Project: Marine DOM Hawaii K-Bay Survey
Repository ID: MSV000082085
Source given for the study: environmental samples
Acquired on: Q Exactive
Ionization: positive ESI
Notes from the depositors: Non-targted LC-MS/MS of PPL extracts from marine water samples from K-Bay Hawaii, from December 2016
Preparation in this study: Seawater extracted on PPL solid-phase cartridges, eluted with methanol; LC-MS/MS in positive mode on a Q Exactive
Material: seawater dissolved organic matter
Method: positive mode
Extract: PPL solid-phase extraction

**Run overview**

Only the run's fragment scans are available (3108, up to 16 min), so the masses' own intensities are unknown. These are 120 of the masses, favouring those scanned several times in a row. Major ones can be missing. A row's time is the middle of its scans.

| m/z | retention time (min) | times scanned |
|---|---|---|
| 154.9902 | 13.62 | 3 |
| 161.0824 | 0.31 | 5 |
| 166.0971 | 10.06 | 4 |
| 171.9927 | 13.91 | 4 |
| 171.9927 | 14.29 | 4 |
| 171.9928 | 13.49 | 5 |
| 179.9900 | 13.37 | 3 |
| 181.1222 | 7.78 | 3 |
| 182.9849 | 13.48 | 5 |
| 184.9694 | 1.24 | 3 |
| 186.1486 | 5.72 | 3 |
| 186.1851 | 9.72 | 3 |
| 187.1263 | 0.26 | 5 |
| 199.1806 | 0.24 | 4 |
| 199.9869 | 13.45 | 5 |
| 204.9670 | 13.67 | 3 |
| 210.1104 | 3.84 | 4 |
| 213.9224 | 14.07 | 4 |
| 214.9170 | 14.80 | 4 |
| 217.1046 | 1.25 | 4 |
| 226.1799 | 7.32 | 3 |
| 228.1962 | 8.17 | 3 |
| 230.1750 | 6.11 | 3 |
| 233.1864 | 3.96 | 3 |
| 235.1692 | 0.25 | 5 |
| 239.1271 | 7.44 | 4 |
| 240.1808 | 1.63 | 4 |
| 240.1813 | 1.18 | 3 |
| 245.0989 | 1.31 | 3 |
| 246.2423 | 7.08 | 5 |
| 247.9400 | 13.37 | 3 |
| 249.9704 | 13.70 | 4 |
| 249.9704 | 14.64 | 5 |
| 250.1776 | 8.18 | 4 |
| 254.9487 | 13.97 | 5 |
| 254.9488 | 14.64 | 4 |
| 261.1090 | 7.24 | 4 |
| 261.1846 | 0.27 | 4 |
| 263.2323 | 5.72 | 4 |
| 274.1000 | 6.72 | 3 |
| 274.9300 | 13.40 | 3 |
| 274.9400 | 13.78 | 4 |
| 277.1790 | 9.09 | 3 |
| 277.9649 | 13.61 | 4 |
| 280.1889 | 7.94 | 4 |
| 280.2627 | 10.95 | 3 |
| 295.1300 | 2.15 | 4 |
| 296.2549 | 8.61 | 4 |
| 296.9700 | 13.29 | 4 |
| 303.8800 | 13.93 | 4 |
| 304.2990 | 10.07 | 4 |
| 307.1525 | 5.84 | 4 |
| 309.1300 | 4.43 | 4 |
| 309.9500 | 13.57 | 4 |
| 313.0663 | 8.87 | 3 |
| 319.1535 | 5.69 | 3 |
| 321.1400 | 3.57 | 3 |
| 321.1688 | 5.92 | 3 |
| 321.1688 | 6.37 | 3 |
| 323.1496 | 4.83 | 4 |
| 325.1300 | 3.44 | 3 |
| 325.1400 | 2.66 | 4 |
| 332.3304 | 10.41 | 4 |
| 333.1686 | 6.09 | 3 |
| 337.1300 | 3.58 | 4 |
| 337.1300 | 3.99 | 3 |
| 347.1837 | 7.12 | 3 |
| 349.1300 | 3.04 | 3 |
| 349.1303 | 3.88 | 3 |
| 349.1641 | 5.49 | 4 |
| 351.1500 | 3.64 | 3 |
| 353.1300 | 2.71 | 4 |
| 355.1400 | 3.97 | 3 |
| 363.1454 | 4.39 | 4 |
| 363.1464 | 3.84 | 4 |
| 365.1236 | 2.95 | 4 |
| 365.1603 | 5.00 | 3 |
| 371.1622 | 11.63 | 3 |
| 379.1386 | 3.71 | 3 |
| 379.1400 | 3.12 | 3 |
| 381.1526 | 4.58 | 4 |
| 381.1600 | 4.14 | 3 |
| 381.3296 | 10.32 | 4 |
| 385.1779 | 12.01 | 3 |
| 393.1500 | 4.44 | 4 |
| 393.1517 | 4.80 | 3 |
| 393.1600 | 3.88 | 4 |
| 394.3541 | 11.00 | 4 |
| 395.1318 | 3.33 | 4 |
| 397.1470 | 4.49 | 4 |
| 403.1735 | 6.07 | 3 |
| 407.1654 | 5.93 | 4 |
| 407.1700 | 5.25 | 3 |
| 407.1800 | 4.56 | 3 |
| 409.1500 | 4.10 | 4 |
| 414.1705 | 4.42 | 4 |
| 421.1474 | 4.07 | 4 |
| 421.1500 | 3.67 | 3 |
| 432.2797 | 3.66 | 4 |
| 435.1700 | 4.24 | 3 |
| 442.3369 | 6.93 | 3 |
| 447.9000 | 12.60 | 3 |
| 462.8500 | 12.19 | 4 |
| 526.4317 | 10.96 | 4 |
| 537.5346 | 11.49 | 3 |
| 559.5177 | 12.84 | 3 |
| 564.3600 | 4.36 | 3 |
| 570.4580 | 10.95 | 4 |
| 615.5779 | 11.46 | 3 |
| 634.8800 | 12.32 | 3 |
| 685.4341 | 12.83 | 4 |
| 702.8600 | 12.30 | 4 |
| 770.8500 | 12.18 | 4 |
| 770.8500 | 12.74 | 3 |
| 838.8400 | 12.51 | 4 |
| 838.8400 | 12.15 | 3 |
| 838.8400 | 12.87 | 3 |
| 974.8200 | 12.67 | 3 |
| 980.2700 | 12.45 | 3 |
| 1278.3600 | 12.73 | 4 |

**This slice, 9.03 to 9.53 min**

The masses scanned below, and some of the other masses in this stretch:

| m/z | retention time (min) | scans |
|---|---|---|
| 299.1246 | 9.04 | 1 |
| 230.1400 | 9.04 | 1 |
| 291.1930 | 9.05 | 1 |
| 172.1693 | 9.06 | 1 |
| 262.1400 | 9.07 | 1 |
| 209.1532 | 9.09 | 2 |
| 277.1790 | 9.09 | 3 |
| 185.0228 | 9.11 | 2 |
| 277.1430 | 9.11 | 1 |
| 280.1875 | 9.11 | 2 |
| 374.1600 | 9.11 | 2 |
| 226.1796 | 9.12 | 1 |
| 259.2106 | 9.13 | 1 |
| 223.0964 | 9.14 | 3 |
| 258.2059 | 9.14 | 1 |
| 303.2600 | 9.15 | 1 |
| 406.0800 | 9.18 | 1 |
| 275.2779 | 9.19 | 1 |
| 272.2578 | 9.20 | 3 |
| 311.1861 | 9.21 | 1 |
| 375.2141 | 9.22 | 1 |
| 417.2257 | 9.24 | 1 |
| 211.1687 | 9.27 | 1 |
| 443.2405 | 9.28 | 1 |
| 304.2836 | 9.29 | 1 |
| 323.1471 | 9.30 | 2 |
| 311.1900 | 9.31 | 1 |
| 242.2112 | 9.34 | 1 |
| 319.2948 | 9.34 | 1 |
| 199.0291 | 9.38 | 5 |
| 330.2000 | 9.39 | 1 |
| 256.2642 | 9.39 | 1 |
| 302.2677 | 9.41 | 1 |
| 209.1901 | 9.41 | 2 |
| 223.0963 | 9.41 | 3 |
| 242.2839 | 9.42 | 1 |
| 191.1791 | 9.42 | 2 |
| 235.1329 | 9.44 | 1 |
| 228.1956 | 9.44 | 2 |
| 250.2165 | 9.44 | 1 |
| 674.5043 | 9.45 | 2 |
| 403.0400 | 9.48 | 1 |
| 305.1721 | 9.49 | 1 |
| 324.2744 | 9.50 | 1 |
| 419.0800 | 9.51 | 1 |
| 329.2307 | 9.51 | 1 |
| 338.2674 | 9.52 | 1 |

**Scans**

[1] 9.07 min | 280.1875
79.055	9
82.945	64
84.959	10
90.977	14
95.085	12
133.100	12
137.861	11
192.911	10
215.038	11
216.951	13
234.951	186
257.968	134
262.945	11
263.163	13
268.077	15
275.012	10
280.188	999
The ion is C14H27NNaO3+. This ion alone may not settle the call.

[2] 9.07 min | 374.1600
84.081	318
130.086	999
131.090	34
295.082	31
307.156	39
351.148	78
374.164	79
Tentative formulas, best first: C20H24NO6+, score 0.82. Under C20H24NO6+: fragment formulas: 130.086 C6H12NO2+, 84.081 C5H10N+. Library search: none.

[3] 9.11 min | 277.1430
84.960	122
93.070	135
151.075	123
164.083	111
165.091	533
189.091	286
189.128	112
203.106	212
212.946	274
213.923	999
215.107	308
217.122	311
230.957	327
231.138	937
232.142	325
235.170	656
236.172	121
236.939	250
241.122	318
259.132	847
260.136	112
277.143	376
Ion formula probably C16H21O4+.
Fragment ions: 93.070: C7H9+ (C9H12O4 lost); 151.075: C9H11O2+ (C7H10O2 lost); 164.083: C10H12O2+•; 165.091: C10H13O2+ (C6H8O2 lost); 189.091: C12H13O2+ (C4H8O2 lost); 189.128: C13H17O+ (C3H4O3 lost); 203.106: C13H15O2+ (C3H6O2 lost); 215.107: C14H15O2+ (C2H6O2 lost); 217.122: C14H17O2+ (C2H4O2 lost); 231.138: C15H19O2+ (CH2O2 lost); 241.122: C16H17O2+ (2 H2O lost); 259.132: C16H19O3+ (H2O lost); 277.143: C16H21O4+ (precursor)

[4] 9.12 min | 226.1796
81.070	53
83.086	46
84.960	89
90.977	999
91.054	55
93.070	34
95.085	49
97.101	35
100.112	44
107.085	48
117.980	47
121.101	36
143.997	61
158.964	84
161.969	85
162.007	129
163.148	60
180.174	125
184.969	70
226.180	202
Ion formula probably C13H24NO2+. A better scan would help confirm this. Much of the strong signal is not assigned to this ion.

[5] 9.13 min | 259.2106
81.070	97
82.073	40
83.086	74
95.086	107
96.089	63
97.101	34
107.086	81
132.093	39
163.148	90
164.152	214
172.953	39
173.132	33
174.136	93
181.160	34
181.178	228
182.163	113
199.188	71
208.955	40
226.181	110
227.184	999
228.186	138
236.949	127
Neutral losses: CH4O to 227.184. Fragments with one fitting formula: 83.086 C6H11+. No formula scored well. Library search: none.

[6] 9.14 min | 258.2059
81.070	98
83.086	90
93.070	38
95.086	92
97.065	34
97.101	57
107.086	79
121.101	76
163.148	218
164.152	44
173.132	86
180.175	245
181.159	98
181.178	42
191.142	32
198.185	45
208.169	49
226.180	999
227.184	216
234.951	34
C14H28NO3+; most likely C14H27NO3 as [M+H]+. No structure assigned.
Ranked candidates for C14H27NO3 [M+H]+: COC(=O)CCCCCCCCCCCC(N)=O (in silico), p=0.09; 14-amino-14-oxotetradecanoic acid, NC(=O)CCCCCCCCCCCCC(=O)O (in silico), p=0.03; none of these, p=0.88
Fragment ions: 81.070: C6H9+ (C8H19NO3 lost); 83.086: C6H11+ (C8H17NO3 lost); 95.086: C7H11+ (C7H17NO3 lost); 97.101: C7H13+ (C7H15NO3 lost); 107.086: C8H11+; 121.101: C9H13+; 163.148: C12H19+; 173.132: C13H17+; 180.175: C12H22N+ (C2H6O3 lost); 181.159: C12H21O+ (C2H7NO2 lost); 198.185: C12H24NO+ (C2H4O2 lost); 208.169: C13H22NO+; 226.180: C13H24NO2+ (CH4O lost)

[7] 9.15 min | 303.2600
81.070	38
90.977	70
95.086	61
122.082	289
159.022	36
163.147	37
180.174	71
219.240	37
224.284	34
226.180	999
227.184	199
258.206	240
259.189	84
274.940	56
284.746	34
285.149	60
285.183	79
Fragments with one fitting formula: 95.086 C7H11+. No formula scored well. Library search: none.

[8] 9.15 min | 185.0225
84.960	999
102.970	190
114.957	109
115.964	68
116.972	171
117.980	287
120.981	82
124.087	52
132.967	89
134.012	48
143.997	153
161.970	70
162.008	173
Likely inorganic or metal-containing ion.

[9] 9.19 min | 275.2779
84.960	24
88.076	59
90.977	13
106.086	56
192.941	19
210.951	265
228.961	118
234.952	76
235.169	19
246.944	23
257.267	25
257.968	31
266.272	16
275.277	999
No formula scored well. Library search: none.

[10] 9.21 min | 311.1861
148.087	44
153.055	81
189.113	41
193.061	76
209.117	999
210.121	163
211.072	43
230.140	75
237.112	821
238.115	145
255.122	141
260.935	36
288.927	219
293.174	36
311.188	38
Ion formula probably C17H27O5+.
Fragment ions: 153.055: C8H9O3+ (C9H18O2 lost); 189.113: C9H17O4+ (C8H10O lost); 209.117: C12H17O3+ (C5H10O2 lost); 237.112: C13H17O4+ (C4H10O lost); 255.122: C13H19O5+ (C4H8 lost); 311.188: C17H27O5+ (precursor)

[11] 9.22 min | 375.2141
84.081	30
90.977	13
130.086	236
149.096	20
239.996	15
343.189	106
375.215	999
Neutral losses: CH4O to 343.189. Fragments with one fitting formula: 84.081 C5H10N+. No formula scored well. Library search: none.

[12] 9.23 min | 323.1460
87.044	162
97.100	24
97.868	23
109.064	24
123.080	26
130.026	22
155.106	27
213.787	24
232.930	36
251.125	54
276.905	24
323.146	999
Ion formula probably C15H24NaO6+.
Ranked candidates for C15H24O6 [M+Na]+: 2-[2-(2-prop-2-enoyloxypropoxy)propoxy]propyl prop-2-enoate, C=CC(=O)OCC(C)OCC(C)OCC(C)OC(=O)C=C, p=0.12; none of these, p=0.88
Fragment ions: 87.044: C4H7O2+; 97.100: C7H13+; 109.064: C7H9O+; 123.080: C8H11O+; 155.106: C9H15O2+ (C6H9NaO4 lost); 251.125: C12H20NaO4+ (C3H4O2 lost); 323.146: C15H24NaO6+ (precursor)

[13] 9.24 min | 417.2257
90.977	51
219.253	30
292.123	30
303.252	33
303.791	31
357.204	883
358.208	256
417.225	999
Ion formula probably C22H34NaO6+. A better scan would help confirm this.
Fragment ions: 357.204: C20H30NaO4+ (C2H4O2 lost); 417.225: C22H34NaO6+ (precursor)

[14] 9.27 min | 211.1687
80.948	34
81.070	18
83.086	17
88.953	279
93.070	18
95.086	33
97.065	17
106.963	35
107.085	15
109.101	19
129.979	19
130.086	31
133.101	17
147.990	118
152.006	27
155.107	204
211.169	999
C13H23O2+; most likely C13H22O2 as [M+H]+. No structure assigned.

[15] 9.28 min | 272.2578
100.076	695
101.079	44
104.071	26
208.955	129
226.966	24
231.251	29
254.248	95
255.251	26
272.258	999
C16H34NO2+; most likely C16H33NO2 as [M+H]+. No structure assigned.
Ranked candidates for C16H33NO2 [M+H]+: 4-dodecyl-4-oxidomorpholin-4-ium, CCCCCCCCCCCC[N+]1([O-])CCOCC1, p=0.23; none of these, p=0.77
Fragment ions: 100.076: C5H10NO+ (C11H24O lost); 254.248: C16H32NO+ (H2O lost); 272.258: C16H34NO2+ (precursor)

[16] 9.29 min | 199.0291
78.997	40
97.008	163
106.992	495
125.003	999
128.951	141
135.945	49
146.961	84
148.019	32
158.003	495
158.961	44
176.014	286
Probably not a sample metabolite as such: iron adduct ion, FeC7H13NO2+. A better scan would help confirm this.

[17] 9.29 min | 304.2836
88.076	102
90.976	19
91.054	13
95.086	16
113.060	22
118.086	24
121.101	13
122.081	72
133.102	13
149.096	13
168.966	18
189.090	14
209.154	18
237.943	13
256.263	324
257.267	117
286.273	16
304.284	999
[M+H]+ of C17H37NO3; a weak lead is N,N-bis(2-hydroxyethyl)tridecan-1-amine oxide, CCCCCCCCCCCCC[N+]([O-])(CCO)CCO or something close to it.
Fragment ions: 88.076: C4H10NO+; 91.054: C7H7+; 95.086: C7H11+; 113.060: C6H9O2+; 118.086: C5H12NO2+ (C12H26O lost); 122.081: C4H12NO3+ (C13H26 lost); 256.263: C16H34NO+ (CH4O2 lost); 286.273: C17H36NO2+ (H2O lost); 304.284: C17H38NO3+ (precursor)

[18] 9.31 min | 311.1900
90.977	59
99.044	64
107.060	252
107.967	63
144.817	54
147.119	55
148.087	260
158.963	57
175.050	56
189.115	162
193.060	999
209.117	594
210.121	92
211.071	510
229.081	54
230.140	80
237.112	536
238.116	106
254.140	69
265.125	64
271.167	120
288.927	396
Fragments with one fitting formula: 148.087 C8H10N3+, 107.060 C6H7N2+. No formula scored well. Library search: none.

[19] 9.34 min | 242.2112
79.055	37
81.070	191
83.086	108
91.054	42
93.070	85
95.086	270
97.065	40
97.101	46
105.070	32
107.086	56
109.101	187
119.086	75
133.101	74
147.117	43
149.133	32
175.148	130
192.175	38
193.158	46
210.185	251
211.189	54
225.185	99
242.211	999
The ion is C14H28NO2+.
Fragment ions: 79.055: C6H7+; 81.070: C6H9+ (C8H19NO2 lost); 83.086: C6H11+ (C8H17NO2 lost); 91.054: C7H7+; 93.070: C7H9+; 95.086: C7H11+ (C7H17NO2 lost); 97.065: C6H9O+ (C8H19NO lost); 97.101: C7H13+ (C7H15NO2 lost); 105.070: C8H9+; 107.086: C8H11+; 109.101: C8H13+ (C6H15NO2 lost); 119.086: C9H11+; 133.101: C10H13+; 147.117: C11H15+; 149.133: C11H17+; 175.148: C13H19+; 192.175: C13H22N+; 193.158: C13H21O+; 210.185: C13H24NO+ (CH4O lost); 225.185: C14H25O2+ (NH3 lost); 242.211: C14H28NO2+ (precursor)

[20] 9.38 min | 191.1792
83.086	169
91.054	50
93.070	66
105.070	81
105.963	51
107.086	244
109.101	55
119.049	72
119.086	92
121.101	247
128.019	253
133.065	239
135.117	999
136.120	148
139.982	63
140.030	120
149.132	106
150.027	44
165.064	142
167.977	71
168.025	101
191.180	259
The ion is C14H23+.
Ranked candidates for C14H24O [M+H-H2O]+: CC(C)=CC1(O)C2(C)CCC(C2)C1(C)C, p=0.08; 2-methyl-4-(2,6,6-trimethylcyclohexen-1-yl)but-3-en-2-ol, CC1=C(C=CC(C)(C)O)C(C)(C)CCC1, p=0.04; 1,2,3,3,5,6-hexamethylbicyclo[2.2.2]oct-5-en-2-ol, CC1=C(C)C2(C)CCC1C(C)(C)C2(C)O, p=0.03; none of these, p=0.85
Fragment ions: 83.086: C6H11+ (C8H12 lost); 91.054: C7H7+ (C7H16 lost); 93.070: C7H9+ (C7H14 lost); 105.070: C8H9+ (C6H14 lost); 107.086: C8H11+ (C6H12 lost); 109.101: C8H13+ (C6H10 lost); 119.086: C9H11+ (C5H12 lost); 121.101: C9H13+ (C5H10 lost); 135.117: C10H15+ (C4H8 lost); 149.132: C11H17+ (C3H6 lost); 191.180: C14H23+ (precursor)

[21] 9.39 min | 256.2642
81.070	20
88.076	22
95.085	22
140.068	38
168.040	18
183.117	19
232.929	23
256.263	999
The ion is C16H34NO+. A better scan would help confirm this.

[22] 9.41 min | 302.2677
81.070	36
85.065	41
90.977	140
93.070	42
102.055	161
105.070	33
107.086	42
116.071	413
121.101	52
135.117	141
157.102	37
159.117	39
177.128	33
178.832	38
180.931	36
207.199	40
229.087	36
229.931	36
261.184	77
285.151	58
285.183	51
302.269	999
[M+H]+ of C17H35NO3; a weak lead is CCCCCCCCCCCCCNC(C(=O)O)C(C)O or something close to it. A better scan would help confirm this.
Fragment ions: 81.070: C6H9+; 85.065: C5H9O+; 93.070: C7H9+; 102.055: C4H8NO2+; 105.070: C8H9+; 107.086: C8H11+; 116.071: C5H10NO2+ (C12H26O lost); 121.101: C9H13+; 135.117: C10H15+; 159.117: C12H15+; 302.269: C17H36NO3+ (precursor)

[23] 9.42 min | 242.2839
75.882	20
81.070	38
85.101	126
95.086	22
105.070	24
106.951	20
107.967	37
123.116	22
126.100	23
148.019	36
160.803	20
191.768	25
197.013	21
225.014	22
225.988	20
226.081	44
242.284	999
The ion is C16H36N+.

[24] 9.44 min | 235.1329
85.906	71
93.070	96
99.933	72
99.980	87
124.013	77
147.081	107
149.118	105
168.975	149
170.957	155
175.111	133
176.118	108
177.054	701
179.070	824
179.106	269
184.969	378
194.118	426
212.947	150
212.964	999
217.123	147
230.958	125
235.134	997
C14H19O3+; most likely C14H18O3 as [M+H]+. No structure assigned.

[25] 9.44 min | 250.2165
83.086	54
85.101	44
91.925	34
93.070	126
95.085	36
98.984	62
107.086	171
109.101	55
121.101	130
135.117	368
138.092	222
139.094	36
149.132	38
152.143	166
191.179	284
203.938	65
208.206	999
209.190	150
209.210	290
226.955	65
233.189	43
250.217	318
The ion is C16H28NO+.
Fragment ions: 83.086: C6H11+ (C10H17NO lost); 85.101: C6H13+ (C10H15NO lost); 93.070: C7H9+ (C9H19NO lost); 107.086: C8H11+ (C8H17NO lost); 109.101: C8H13+ (C8H15NO lost); 121.101: C9H13+ (C7H15NO lost); 135.117: C10H15+ (C6H13NO lost); 138.092: C8H12NO+ (C8H16 lost); 152.143: C10H18N+ (C6H10O lost); 191.179: C14H23+ (C2H5NO lost); 208.206: C14H26N+ (C2H2O lost); 209.190: C14H25O+ (C2H3N lost); 233.189: C16H25O+ (NH3 lost); 250.217: C16H28NO+ (precursor)

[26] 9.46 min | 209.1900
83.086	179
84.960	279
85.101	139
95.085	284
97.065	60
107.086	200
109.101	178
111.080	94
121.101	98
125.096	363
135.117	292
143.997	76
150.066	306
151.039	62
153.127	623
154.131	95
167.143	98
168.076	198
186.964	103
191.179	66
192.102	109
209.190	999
The ion is C14H25O+.
Ranked candidates for C14H26O2 [M+H-H2O]+: 2,4,7,9-Tetramethyl-5-decyne-4,7-diol, CC(C)CC(C)(O)C#CC(C)(O)CC(C)C, p=0.24; none of these, p=0.76
Fragment ions: 83.086: C6H11+ (C8H14O lost); 85.101: C6H13+ (C8H12O lost); 95.085: C7H11+ (C7H14O lost); 97.065: C6H9O+ (C8H16 lost); 107.086: C8H11+ (C6H14O lost); 109.101: C8H13+ (C6H12O lost); 111.080: C7H11O+ (C7H14 lost); 121.101: C9H13+ (C5H12O lost); 125.096: C8H13O+ (C6H12 lost); 135.117: C10H15+ (C4H10O lost); 153.127: C10H17O+ (C4H8 lost); 167.143: C11H19O+ (C3H6 lost); 191.179: C14H23+ (H2O lost); 209.190: C14H25O+ (precursor)

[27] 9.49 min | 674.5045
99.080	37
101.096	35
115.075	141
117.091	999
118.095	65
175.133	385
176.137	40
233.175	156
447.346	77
Likely PPG (11), CC(O)COC(C)COC(C)COC(C)COC(C)COC(C)COC(C)COC(C)COC(C)COC(C)COC(C)CO (C33H68O12, [M+NH4]+). Likely class: Organooxygen compounds.
Ranked candidates for C33H68O12 [M+NH4]+: PPG (11), CC(O)COC(C)COC(C)COC(C)COC(C)COC(C)COC(C)COC(C)COC(C)COC(C)COC(C)CO, p=0.71; none of these, p=0.29
Fragment ions: 115.075: C6H11O2+; 117.091: C6H13O2+; 175.133: C9H19O3+; 233.175: C12H25O4+

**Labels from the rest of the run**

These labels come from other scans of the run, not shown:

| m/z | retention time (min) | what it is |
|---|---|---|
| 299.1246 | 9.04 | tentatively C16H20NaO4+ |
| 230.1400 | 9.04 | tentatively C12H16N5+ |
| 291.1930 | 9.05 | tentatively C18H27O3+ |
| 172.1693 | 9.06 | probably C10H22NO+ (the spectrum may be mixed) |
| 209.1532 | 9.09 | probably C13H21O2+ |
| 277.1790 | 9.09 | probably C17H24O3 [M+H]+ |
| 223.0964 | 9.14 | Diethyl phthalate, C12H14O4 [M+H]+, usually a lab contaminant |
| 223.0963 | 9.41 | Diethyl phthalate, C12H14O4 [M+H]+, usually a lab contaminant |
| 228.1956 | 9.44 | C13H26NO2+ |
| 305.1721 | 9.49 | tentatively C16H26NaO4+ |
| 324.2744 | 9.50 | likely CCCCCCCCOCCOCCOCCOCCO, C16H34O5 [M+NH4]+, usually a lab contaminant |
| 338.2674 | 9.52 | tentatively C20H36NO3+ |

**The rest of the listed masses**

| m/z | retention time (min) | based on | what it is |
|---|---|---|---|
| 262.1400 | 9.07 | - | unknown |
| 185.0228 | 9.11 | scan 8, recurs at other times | probably an inorganic or metal-containing ion (perhaps background, or a peak's tail) |
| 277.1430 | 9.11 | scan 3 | tentatively C16H21O4+ |
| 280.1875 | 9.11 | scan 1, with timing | probably [M+Na]+ of the molecule that gives 258.2059 (C14H27NO3) |
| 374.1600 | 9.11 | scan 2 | unknown |
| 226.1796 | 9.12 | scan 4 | tentatively C13H24NO2+ (the spectrum may be mixed) |
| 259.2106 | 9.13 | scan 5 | unknown |
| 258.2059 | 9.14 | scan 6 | probably C14H27NO3 [M+H]+ |
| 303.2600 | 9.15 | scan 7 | unknown |
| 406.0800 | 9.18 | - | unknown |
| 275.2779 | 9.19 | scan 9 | unknown |
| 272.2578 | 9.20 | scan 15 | probably C16H33NO2 [M+H]+ |
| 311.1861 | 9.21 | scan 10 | tentatively C17H27O5+ |
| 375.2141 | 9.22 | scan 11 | unknown |
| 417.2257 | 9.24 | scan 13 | tentatively C22H34NaO6+ |
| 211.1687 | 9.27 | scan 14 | probably C13H22O2 [M+H]+ |
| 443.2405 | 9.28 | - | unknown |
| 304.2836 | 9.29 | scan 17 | tentatively N,N-bis(2-hydroxyethyl)tridecan-1-amine oxide or an isomer, C17H37NO3 [M+H]+, usually a lab contaminant |
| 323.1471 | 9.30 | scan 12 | tentatively C15H24NaO6+ |
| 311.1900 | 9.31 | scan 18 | unknown |
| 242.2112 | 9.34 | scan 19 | C14H28NO2+ |
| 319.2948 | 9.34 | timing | probably [M+NH4]+ of the molecule that gives 302.2677 (tentatively CCCCCCCCCCCCCNC(C(=O)O)C(C)O or an isomer) |
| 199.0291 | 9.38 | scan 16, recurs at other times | probably an iron adduct ion (perhaps background, or a peak's tail) |
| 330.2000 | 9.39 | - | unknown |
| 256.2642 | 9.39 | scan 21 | probably C16H34NO+ |
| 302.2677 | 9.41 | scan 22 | tentatively CCCCCCCCCCCCCNC(C(=O)O)C(C)O or an isomer, C17H35NO3 [M+H]+ |
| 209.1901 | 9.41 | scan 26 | C14H25O+ |
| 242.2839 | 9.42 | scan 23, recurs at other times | probably C16H36N+ (perhaps background, or a peak's tail) |
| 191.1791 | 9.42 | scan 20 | C14H23+ |
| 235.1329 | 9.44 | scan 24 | probably C14H18O3 [M+H]+ |
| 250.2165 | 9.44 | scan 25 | C16H28NO+ |
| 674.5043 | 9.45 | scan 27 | likely PPG (11), C33H68O12 [M+NH4]+, usually a lab contaminant |
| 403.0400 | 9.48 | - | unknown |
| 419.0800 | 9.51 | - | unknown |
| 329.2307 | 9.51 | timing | probably [M+Na]+ of the molecule that gives 324.2744 (likely CCCCCCCCOCCOCCOCCOCCO), usually a lab contaminant |

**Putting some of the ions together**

- At 9.14 min, 2 masses probably come from one molecule, C14H27NO3: 258.2059 [M+H]+ and 280.1875 [M+Na]+.
- At 9.41 min, 2 masses probably come from one molecule, tentatively CCCCCCCCCCCCCNC(C(=O)O)C(C)O or an isomer (C17H35NO3): 302.2677 [M+H]+ and 319.2948 [M+NH4]+.
- At 9.50 min, 2 masses probably come from one molecule, likely CCCCCCCCOCCOCCOCCOCCO (C16H34O5), usually a lab contaminant: 324.2744 [M+NH4]+ and 329.2307 [M+Na]+.